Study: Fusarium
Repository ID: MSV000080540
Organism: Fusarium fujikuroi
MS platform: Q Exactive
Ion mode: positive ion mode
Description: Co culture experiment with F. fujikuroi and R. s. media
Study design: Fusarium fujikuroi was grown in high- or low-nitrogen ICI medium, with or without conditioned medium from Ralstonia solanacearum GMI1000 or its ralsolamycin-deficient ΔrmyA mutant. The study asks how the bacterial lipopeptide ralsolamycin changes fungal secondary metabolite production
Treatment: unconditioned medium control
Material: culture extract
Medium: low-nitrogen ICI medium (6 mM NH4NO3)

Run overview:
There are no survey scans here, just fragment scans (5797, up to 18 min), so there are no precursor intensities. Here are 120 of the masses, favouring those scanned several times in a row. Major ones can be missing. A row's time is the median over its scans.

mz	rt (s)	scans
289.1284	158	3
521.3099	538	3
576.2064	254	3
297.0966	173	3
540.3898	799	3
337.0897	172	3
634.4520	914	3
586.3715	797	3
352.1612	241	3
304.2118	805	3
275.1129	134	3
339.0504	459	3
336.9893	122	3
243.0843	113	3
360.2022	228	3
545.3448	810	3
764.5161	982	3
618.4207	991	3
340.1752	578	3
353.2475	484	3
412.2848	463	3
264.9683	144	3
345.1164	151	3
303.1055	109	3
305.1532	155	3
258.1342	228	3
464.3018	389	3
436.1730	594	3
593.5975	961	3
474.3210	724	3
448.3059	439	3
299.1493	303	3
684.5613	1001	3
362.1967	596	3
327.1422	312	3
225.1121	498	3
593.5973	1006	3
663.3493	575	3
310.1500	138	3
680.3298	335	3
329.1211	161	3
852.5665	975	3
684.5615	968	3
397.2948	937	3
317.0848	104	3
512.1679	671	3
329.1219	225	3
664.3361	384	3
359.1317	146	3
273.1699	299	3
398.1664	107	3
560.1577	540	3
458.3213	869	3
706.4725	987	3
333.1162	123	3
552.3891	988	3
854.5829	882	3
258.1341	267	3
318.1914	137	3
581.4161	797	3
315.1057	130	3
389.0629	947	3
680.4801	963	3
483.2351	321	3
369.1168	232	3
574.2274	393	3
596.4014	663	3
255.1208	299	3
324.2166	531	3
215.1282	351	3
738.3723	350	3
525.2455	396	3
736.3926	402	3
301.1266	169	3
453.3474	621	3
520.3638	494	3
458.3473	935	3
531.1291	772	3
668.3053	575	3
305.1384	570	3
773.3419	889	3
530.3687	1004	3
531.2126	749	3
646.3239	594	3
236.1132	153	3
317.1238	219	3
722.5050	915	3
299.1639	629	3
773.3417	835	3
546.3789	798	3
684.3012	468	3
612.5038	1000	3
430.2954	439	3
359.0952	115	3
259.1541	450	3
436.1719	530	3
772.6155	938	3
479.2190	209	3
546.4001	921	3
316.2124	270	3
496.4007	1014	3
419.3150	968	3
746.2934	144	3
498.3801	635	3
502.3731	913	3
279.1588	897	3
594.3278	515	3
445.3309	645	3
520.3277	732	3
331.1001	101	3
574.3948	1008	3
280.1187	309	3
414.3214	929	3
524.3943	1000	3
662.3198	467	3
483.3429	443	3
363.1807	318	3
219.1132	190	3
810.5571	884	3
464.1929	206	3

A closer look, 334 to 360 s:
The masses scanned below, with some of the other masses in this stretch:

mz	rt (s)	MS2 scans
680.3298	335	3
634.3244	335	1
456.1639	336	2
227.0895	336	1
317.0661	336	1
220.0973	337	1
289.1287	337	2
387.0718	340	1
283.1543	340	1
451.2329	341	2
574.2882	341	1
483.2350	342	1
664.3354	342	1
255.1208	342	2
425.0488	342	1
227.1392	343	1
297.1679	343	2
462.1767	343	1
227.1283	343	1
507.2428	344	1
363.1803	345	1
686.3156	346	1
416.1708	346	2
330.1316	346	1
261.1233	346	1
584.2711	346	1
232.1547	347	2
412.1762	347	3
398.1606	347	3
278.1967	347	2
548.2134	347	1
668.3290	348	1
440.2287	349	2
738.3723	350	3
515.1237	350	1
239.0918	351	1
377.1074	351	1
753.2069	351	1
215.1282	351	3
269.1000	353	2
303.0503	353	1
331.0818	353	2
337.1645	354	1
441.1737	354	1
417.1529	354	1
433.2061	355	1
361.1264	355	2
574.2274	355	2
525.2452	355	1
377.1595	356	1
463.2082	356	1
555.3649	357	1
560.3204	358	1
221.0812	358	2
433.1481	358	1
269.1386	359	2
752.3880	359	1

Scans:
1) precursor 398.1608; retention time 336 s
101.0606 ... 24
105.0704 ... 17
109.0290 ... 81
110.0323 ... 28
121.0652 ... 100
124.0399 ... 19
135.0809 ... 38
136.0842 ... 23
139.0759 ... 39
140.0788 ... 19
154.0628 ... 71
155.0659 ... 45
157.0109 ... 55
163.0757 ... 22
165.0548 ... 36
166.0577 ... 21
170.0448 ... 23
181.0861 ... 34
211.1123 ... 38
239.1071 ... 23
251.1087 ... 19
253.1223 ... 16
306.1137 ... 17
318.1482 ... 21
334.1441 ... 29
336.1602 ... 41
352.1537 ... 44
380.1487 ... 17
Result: Tentative composition C22H24NO6+.
Annotated peaks:
  101.0606 C5H9O2+
  105.0704 C8H9+
  109.0290 C6H5O2+
  121.0652 C8H9O+
  124.0399 C6H6NO2+
  135.0809 C9H11O+
  139.0759 C8H11O2+
  154.0628 C8H10O3+•
  163.0757 C10H11O2+
  165.0548 C9H9O3+
  170.0448 C7H8NO4+
  181.0861 C10H13O3+
  211.1123 C15H15O+
  239.1071 C16H15O2+
  251.1087 C17H15O2+
  253.1223 C17H17O2+
  306.1137 C19H16NO3+
  318.1482 C21H20NO2+
  334.1441 C21H20NO3+
  336.1602 C21H22NO3+
  352.1537 C21H22NO4+
  380.1487 C22H22NO5+

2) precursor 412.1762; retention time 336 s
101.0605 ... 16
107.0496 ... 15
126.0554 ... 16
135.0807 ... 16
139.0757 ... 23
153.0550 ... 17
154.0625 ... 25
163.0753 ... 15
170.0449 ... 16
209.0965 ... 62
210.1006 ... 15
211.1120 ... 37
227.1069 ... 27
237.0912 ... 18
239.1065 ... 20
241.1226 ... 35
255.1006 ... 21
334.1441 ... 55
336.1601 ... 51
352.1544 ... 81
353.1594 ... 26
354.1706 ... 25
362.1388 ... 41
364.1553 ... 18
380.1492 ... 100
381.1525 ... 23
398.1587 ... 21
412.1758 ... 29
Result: Probably not a sample metabolite as such: calcium adduct ion, CaC16H35NO6Cl+.

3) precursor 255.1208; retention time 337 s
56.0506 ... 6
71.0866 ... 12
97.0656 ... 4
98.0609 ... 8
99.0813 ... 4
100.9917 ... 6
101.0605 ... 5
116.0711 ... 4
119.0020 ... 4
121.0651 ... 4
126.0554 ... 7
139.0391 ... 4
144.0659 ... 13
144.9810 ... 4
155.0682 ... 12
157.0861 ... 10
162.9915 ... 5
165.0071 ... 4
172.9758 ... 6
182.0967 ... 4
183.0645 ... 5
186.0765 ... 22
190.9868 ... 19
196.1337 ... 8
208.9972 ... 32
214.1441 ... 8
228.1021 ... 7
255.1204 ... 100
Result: Tentative composition C11H20NaO5+. This ion alone may not settle the call.

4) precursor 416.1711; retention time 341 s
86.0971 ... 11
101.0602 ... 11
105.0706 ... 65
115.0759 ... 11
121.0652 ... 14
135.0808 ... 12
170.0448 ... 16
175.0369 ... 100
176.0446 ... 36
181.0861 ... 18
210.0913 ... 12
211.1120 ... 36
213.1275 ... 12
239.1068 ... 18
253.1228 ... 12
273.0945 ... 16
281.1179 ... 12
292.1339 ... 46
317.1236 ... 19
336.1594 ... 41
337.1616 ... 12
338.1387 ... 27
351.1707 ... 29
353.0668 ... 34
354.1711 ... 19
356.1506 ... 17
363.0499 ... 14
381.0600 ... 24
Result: Probably not a sample metabolite as such: calcium adduct ion, CaC17H29N4O4Na+.

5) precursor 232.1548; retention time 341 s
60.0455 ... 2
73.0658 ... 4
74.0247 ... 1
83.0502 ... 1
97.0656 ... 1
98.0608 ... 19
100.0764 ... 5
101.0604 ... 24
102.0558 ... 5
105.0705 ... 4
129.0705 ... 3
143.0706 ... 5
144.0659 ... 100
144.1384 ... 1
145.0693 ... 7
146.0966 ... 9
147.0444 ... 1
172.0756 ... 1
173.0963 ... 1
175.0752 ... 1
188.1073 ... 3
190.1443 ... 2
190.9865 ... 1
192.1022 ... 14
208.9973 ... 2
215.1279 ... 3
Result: Composition C11H22NO4+; not identified further.
Annotated peaks:
  98.0608 C5H8NO+
  100.0764 C5H10NO+
  101.0604 C5H9O2+
  102.0558 C4H8NO2+
  143.0706 C7H11O3+
  144.0659 C6H10NO3+
  146.0966 C10H12N+

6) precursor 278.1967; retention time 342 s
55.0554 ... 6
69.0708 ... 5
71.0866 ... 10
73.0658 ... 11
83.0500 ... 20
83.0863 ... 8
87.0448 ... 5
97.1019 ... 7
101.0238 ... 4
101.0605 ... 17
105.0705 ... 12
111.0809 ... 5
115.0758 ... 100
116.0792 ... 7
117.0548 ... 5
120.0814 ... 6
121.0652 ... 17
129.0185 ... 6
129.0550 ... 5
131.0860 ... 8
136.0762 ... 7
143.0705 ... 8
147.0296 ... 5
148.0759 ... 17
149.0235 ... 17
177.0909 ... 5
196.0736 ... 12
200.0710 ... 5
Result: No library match. Formula candidates: C13H28NO5+ 0.68. Top candidate: [M+NH4]+ of C13H24O5. If C13H28NO5+: fragments: 147.0296 C5H7O5+, 143.0705 C7H11O3+, 131.0860 C10H11+, 129.0550 C6H9O3+, 129.0185 C5H5O4+, 121.0652 C8H9O+, 117.0548 C5H9O3+, 115.0758 C6H11O2+, 111.0809 C7H11O+, 105.0705 C8H9+, 101.0605 C5H9O2+, 101.0238 C4H5O3+, 97.1019 C7H13+, 87.0448 C4H7O2+, 83.0863 C6H11+, 83.0500 C5H7O+, 73.0658 C4H9O+, 71.0866 C5H11+, 69.0708 C5H9+.

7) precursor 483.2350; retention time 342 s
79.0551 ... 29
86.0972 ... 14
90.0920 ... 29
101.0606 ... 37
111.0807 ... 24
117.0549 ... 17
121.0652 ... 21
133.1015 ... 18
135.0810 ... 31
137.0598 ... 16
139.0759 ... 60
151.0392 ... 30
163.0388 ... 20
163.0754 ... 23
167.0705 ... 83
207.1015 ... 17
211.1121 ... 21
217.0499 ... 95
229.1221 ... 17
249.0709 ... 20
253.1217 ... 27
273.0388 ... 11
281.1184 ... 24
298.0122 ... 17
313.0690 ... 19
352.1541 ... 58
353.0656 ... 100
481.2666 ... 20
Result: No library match. No confident formula. By mass alone: 133.1015 C10H13+, 117.0549 C5H9O3+, 101.0606 C5H9O2+, 90.0920 C4H12NO+, 86.0972 C5H12N+, 79.0551 C6H7+.

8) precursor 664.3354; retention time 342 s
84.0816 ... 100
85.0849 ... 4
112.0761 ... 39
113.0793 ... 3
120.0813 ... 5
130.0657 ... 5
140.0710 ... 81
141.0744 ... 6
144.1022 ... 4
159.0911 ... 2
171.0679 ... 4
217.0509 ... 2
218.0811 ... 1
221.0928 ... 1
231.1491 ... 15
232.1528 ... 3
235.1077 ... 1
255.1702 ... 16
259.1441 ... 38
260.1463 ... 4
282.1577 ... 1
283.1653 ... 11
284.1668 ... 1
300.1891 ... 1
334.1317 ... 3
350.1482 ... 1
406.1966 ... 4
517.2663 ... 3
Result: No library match. No confident formula. By mass alone: 120.0813 C8H10N+, 84.0816 C5H10N+.

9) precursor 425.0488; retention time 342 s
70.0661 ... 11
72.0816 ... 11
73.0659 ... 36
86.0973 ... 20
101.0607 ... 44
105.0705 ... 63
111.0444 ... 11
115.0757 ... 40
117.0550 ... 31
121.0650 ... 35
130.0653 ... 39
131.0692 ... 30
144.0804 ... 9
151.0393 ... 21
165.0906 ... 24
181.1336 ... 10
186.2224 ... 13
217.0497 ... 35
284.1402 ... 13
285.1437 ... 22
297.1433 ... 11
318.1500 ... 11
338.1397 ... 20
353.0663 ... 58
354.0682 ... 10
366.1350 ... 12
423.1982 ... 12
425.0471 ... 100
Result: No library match. No confident formula. By mass alone: 144.0804 C10H10N+, 130.0653 C9H8N+, 117.0550 C5H9O3+, 105.0705 C8H9+, 101.0607 C5H9O2+, 86.0973 C5H12N+, 73.0659 C4H9O+, 72.0816 C4H10N+, 70.0661 C4H8N+.

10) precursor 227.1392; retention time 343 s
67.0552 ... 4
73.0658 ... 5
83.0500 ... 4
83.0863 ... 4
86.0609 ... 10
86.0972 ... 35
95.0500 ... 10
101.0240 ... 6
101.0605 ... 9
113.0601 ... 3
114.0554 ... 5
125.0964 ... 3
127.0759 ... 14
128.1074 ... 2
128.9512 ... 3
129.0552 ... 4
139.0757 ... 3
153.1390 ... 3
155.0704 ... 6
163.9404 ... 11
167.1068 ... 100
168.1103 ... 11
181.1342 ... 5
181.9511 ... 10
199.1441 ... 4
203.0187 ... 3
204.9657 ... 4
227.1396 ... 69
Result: Ion C11H19N2O3+, likely [M+H]+ of C11H18N2O3; structure open. Class: Carboxylic acids and derivatives.
Annotated peaks:
  73.0658 C4H9O+
  83.0500 C5H7O+
  83.0863 C6H11+
  86.0609 C4H8NO+
  86.0972 C5H12N+
  95.0500 C6H7O+
  101.0240 C4H5O3+
  101.0605 C5H9O2+
  114.0554 C5H8NO2+
  127.0759 C7H11O2+
  155.0704 C8H11O3+
  167.1068 C10H15O2+
  181.1342 C10H17N2O+
  227.1396 C11H19N2O3+ precursor

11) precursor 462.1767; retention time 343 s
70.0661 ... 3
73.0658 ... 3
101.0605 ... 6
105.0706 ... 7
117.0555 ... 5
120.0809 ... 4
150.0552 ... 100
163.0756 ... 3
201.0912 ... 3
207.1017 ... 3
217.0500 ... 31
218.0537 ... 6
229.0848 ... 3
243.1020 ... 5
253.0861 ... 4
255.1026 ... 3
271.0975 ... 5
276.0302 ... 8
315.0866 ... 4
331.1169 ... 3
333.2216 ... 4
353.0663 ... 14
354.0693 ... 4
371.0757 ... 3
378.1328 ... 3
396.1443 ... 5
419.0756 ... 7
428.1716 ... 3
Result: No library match. No confident formula. By mass alone: 105.0706 C8H9+, 101.0605 C5H9O2+.

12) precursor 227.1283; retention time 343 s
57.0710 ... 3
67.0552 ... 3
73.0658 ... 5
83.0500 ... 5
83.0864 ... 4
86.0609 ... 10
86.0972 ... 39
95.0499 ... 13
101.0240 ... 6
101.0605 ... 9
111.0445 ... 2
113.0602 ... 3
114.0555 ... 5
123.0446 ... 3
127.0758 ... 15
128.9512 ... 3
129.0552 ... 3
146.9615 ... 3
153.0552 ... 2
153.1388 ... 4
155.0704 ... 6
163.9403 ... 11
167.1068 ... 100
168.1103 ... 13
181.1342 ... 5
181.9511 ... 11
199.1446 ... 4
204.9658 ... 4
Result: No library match. No confident formula. Neutral losses: C2H4O2 to 167.1068. By mass alone: 101.0605 C5H9O2+, 101.0240 C4H5O3+, 95.0499 C6H7O+, 86.0972 C5H12N+, 73.0658 C4H9O+.

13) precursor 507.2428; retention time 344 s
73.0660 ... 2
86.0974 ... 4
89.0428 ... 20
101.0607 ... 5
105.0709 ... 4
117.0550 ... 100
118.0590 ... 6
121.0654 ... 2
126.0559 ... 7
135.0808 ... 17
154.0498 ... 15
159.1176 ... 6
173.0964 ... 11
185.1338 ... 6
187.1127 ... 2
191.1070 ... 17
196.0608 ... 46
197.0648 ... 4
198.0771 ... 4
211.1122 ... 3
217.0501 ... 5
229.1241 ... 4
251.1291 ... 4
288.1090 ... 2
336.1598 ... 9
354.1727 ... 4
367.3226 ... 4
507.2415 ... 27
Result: Tentative composition C27H39O7S+.
Annotated peaks:
  89.0428 C4H9S+
  101.0607 C5H9O2+
  105.0709 C8H9+
  117.0550 C5H9O3+
  135.0808 C9H11O+
  159.1176 C12H15+
  173.0964 C12H13O+
  185.1338 C14H17+
  191.1070 C12H15O2+
  217.0501 C12H9O4+
  507.2415 C27H39O7S+ precursor
Possible structures for C27H38O7S [M+H]+ (probability):
  CSCCCOCC(O)COc1ccc(C(C)(C)c2ccc(OCC(O)COC(C)=O)cc2)cc1 (in silico) 15%
  something else 85%

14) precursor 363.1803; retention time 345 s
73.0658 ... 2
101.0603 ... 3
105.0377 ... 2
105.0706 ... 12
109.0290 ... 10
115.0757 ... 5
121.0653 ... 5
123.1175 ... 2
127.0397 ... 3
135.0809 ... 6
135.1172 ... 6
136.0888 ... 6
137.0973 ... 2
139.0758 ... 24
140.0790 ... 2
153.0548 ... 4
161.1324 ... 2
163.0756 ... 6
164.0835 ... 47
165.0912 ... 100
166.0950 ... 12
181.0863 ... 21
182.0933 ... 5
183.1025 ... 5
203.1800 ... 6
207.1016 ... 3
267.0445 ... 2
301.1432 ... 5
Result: Tentative composition C20H27O6+. This spectrum alone may not be enough to confirm it.
Annotated peaks:
  105.0706 C8H9+
  109.0290 C6H5O2+
  115.0757 C6H11O2+
  121.0653 C8H9O+
  135.0809 C9H11O+
  135.1172 C10H15+
  139.0758 C8H11O2+
  153.0548 C8H9O3+
  163.0756 C10H11O2+
  164.0835 C10H12O2+•
  165.0912 C10H13O2+
  181.0863 C10H13O3+
  183.1025 C10H15O3+
  203.1800 C15H23+
  301.1432 C18H21O4+

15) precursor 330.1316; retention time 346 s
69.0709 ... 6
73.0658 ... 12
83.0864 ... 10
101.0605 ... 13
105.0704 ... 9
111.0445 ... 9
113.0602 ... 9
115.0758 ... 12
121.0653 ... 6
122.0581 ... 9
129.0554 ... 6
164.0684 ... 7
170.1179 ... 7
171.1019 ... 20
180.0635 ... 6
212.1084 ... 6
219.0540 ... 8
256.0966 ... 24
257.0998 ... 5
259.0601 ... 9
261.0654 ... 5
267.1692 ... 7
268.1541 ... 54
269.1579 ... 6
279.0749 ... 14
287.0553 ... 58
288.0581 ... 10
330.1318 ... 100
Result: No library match. No confident formula. By mass alone: 129.0554 C6H9O3+, 105.0704 C8H9+, 101.0605 C5H9O2+, 83.0864 C6H11+, 73.0658 C4H9O+, 69.0709 C5H9+.

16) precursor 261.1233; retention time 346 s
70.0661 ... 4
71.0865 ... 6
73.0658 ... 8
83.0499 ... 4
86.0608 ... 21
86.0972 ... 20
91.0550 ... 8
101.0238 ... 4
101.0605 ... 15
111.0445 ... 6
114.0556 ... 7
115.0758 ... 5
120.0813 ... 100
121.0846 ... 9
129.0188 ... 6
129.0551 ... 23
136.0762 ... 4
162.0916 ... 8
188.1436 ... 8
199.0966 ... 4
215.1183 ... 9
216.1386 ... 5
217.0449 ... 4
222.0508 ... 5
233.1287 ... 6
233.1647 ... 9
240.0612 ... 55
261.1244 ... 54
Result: Ion C14H17N2O3+, likely [M+H]+ of C14H16N2O3; structure open. Class: Carboxylic acids and derivatives.
Annotated peaks:
  70.0661 C4H8N+
  71.0865 C5H11+
  73.0658 C4H9O+
  83.0499 C5H7O+
  86.0608 C4H8NO+
  86.0972 C5H12N+
  91.0550 C7H7+
  101.0238 C4H5O3+
  101.0605 C5H9O2+
  111.0445 C6H7O2+
  114.0556 C5H8NO2+
  115.0758 C6H11O2+
  120.0813 C8H10N+
  129.0551 C6H9O3+
  162.0916 C10H12NO+
  215.1183 C13H15N2O+
  233.1287 C13H17N2O2+
  261.1244 C14H17N2O3+ precursor
Possible structures for C14H16N2O3 [M+H]+ (probability):
  cyclo(Phe-4-Hyp), O=C1C(Cc2ccccc2)N=C(O)C2CC(O)CN12 44%
  cyclo(-L-Phe-D-6-Hyp), O=C1C(Cc2ccccc2)N=C(O)C2(O)CCCN12 29%
  3S-hydroxylcyclo(S-Pro-S-Phe), O=C1NC(Cc2ccccc2)C(=O)N2C(O)CCC12 6%
  something else 21%

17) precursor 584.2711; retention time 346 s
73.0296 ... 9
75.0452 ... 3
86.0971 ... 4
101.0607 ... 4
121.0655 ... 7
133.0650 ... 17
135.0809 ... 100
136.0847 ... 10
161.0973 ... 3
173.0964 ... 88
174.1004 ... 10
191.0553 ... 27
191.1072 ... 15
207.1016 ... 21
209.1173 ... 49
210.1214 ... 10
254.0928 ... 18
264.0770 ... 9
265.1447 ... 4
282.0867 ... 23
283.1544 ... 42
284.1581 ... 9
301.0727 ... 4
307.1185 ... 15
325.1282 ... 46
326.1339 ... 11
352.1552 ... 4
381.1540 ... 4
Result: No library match. No confident formula. By mass alone: 121.0655 C8H9O+, 73.0296 C3H5O2+.

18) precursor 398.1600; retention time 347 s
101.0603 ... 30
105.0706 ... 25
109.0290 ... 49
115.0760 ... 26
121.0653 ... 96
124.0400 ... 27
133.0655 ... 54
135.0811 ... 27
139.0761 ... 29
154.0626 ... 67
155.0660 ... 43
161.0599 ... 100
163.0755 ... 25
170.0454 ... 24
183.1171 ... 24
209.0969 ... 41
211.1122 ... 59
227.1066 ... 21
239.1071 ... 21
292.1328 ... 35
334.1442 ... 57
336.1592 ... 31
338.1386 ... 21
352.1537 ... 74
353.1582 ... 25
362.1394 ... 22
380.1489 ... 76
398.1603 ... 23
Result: Composition C22H24NO6+; not identified further.
Annotated peaks:
  101.0603 C5H9O2+
  105.0706 C8H9+
  109.0290 C6H5O2+
  115.0760 C6H11O2+
  121.0653 C8H9O+
  124.0400 C6H6NO2+
  133.0655 C9H9O+
  135.0811 C9H11O+
  139.0761 C8H11O2+
  154.0626 C8H10O3+•
  161.0599 C10H9O2+
  163.0755 C10H11O2+
  170.0454 C7H8NO4+
  183.1171 C14H15+
  209.0969 C15H13O+
  211.1122 C15H15O+
  227.1066 C15H15O2+
  239.1071 C16H15O2+
  292.1328 C19H18NO2+
  334.1442 C21H20NO3+
  336.1592 C21H22NO3+
  338.1386 C20H20NO4+
  352.1537 C21H22NO4+
  362.1394 C22H20NO4+
  380.1489 C22H22NO5+
  398.1603 C22H24NO6+ precursor

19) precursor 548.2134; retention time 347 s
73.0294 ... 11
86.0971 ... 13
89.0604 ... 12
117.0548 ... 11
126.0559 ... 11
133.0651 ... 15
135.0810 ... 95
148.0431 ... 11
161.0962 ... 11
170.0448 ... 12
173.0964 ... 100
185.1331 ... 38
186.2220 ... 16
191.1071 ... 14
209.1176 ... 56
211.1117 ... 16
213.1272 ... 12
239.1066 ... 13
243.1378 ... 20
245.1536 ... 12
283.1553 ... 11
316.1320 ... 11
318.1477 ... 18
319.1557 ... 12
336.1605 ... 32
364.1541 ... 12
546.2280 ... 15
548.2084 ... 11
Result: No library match. Formula candidates: C27H34NO11+ 0.30. By mass alone: 126.0559 C6H8NO2+, 117.0548 C5H9O3+, 89.0604 C4H9O2+, 86.0971 C5H12N+, 73.0294 C3H5O2+.

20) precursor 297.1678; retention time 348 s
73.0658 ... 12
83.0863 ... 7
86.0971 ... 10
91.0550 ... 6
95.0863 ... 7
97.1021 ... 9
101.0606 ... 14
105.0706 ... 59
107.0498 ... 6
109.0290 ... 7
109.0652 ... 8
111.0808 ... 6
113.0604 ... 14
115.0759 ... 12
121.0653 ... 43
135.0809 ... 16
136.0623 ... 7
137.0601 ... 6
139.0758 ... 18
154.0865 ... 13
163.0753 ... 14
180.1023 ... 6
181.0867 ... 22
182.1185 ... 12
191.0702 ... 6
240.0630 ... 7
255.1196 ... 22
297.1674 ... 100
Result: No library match. No confident formula. By mass alone: 113.0604 C6H9O2+, 105.0706 C8H9+, 101.0606 C5H9O2+, 97.1021 C7H13+, 95.0863 C7H11+, 91.0550 C7H7+, 86.0971 C5H12N+, 83.0863 C6H11+, 73.0658 C4H9O+.

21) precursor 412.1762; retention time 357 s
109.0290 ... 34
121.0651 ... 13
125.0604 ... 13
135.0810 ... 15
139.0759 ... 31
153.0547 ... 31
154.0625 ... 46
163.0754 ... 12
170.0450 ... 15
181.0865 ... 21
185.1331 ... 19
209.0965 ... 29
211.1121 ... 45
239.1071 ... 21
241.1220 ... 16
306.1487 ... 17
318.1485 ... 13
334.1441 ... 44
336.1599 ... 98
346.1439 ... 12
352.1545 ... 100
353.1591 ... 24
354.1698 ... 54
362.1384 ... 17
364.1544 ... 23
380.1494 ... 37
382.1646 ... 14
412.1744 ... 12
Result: Likely metal adduct ion.

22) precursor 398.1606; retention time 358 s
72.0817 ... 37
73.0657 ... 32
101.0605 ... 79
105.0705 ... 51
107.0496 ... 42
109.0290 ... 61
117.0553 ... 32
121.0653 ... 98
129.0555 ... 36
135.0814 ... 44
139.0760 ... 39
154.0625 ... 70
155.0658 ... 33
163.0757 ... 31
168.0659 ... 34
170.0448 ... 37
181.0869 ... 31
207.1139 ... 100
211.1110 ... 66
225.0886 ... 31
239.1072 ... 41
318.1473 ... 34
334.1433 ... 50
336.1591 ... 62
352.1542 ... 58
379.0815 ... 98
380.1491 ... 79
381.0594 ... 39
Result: Ion C22H24NO6+, likely [M+H]+ of C22H23NO6; structure open. A better scan would help confirm this.
Annotated peaks:
  72.0817 C4H10N+
  73.0657 C4H9O+
  101.0605 C5H9O2+
  105.0705 C8H9+
  107.0496 C7H7O+
  109.0290 C6H5O2+
  117.0553 C5H9O3+
  121.0653 C8H9O+
  129.0555 C6H9O3+
  135.0814 C9H11O+
  139.0760 C8H11O2+
  154.0625 C8H10O3+•
  163.0757 C10H11O2+
  168.0659 C8H10NO3+
  170.0448 C7H8NO4+
  181.0869 C10H13O3+
  239.1072 C16H15O2+
  318.1473 C18H22O5+•
  334.1433 C21H20NO3+
  336.1591 C21H22NO3+
  352.1542 C21H22NO4+
  380.1491 C22H22NO5+

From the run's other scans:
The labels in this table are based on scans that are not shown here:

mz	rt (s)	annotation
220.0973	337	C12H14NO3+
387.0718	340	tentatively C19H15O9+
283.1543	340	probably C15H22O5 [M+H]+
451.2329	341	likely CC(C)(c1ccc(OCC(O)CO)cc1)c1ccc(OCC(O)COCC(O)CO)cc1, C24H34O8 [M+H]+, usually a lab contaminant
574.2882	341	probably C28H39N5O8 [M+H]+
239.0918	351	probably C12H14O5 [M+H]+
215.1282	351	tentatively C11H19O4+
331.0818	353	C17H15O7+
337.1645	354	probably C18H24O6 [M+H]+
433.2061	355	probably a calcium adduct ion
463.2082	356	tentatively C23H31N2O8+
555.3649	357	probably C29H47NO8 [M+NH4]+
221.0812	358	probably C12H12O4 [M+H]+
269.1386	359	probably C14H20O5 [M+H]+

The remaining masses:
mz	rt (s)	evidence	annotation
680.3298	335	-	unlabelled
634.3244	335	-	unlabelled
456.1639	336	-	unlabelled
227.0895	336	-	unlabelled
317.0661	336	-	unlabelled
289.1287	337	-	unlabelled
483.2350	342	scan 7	unlabelled
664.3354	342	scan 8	unlabelled
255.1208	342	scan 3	tentatively C11H20NaO5+
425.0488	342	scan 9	unlabelled
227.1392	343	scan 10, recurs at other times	probably C11H18N2O3 [M+H]+ (perhaps background, or a peak's tail)
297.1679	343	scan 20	unlabelled
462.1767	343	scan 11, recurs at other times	unlabelled (perhaps background, or a peak's tail)
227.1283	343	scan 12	unlabelled
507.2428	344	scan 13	tentatively C27H39O7S+
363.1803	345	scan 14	tentatively C20H27O6+
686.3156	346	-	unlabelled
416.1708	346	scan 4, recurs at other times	probably a calcium adduct ion (perhaps background, or a peak's tail)
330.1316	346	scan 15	unlabelled
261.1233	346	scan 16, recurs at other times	probably C14H16N2O3 [M+H]+ (perhaps background, or a peak's tail)
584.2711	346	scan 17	unlabelled
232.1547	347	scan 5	C11H22NO4+
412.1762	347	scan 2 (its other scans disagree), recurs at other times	probably a calcium adduct ion (perhaps background, or a peak's tail)
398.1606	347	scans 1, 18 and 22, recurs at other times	probably C22H23NO6 [M+H]+ (perhaps background, or a peak's tail)
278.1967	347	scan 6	unlabelled
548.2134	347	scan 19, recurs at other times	unlabelled (perhaps background, or a peak's tail)
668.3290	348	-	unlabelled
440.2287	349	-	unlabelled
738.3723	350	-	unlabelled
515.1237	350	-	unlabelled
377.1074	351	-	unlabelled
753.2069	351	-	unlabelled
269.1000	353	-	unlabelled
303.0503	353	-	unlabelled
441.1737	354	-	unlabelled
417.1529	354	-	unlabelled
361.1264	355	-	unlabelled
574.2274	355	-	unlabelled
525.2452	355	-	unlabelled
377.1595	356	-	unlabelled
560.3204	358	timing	probably [M+Na]+ of the molecule that gives 555.3649 (C29H47NO8)
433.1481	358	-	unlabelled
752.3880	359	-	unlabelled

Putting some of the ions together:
- At 357 s, 2 masses probably come from one molecule, C29H47NO8: 555.3649 [M+NH4]+ and 560.3204 [M+Na]+.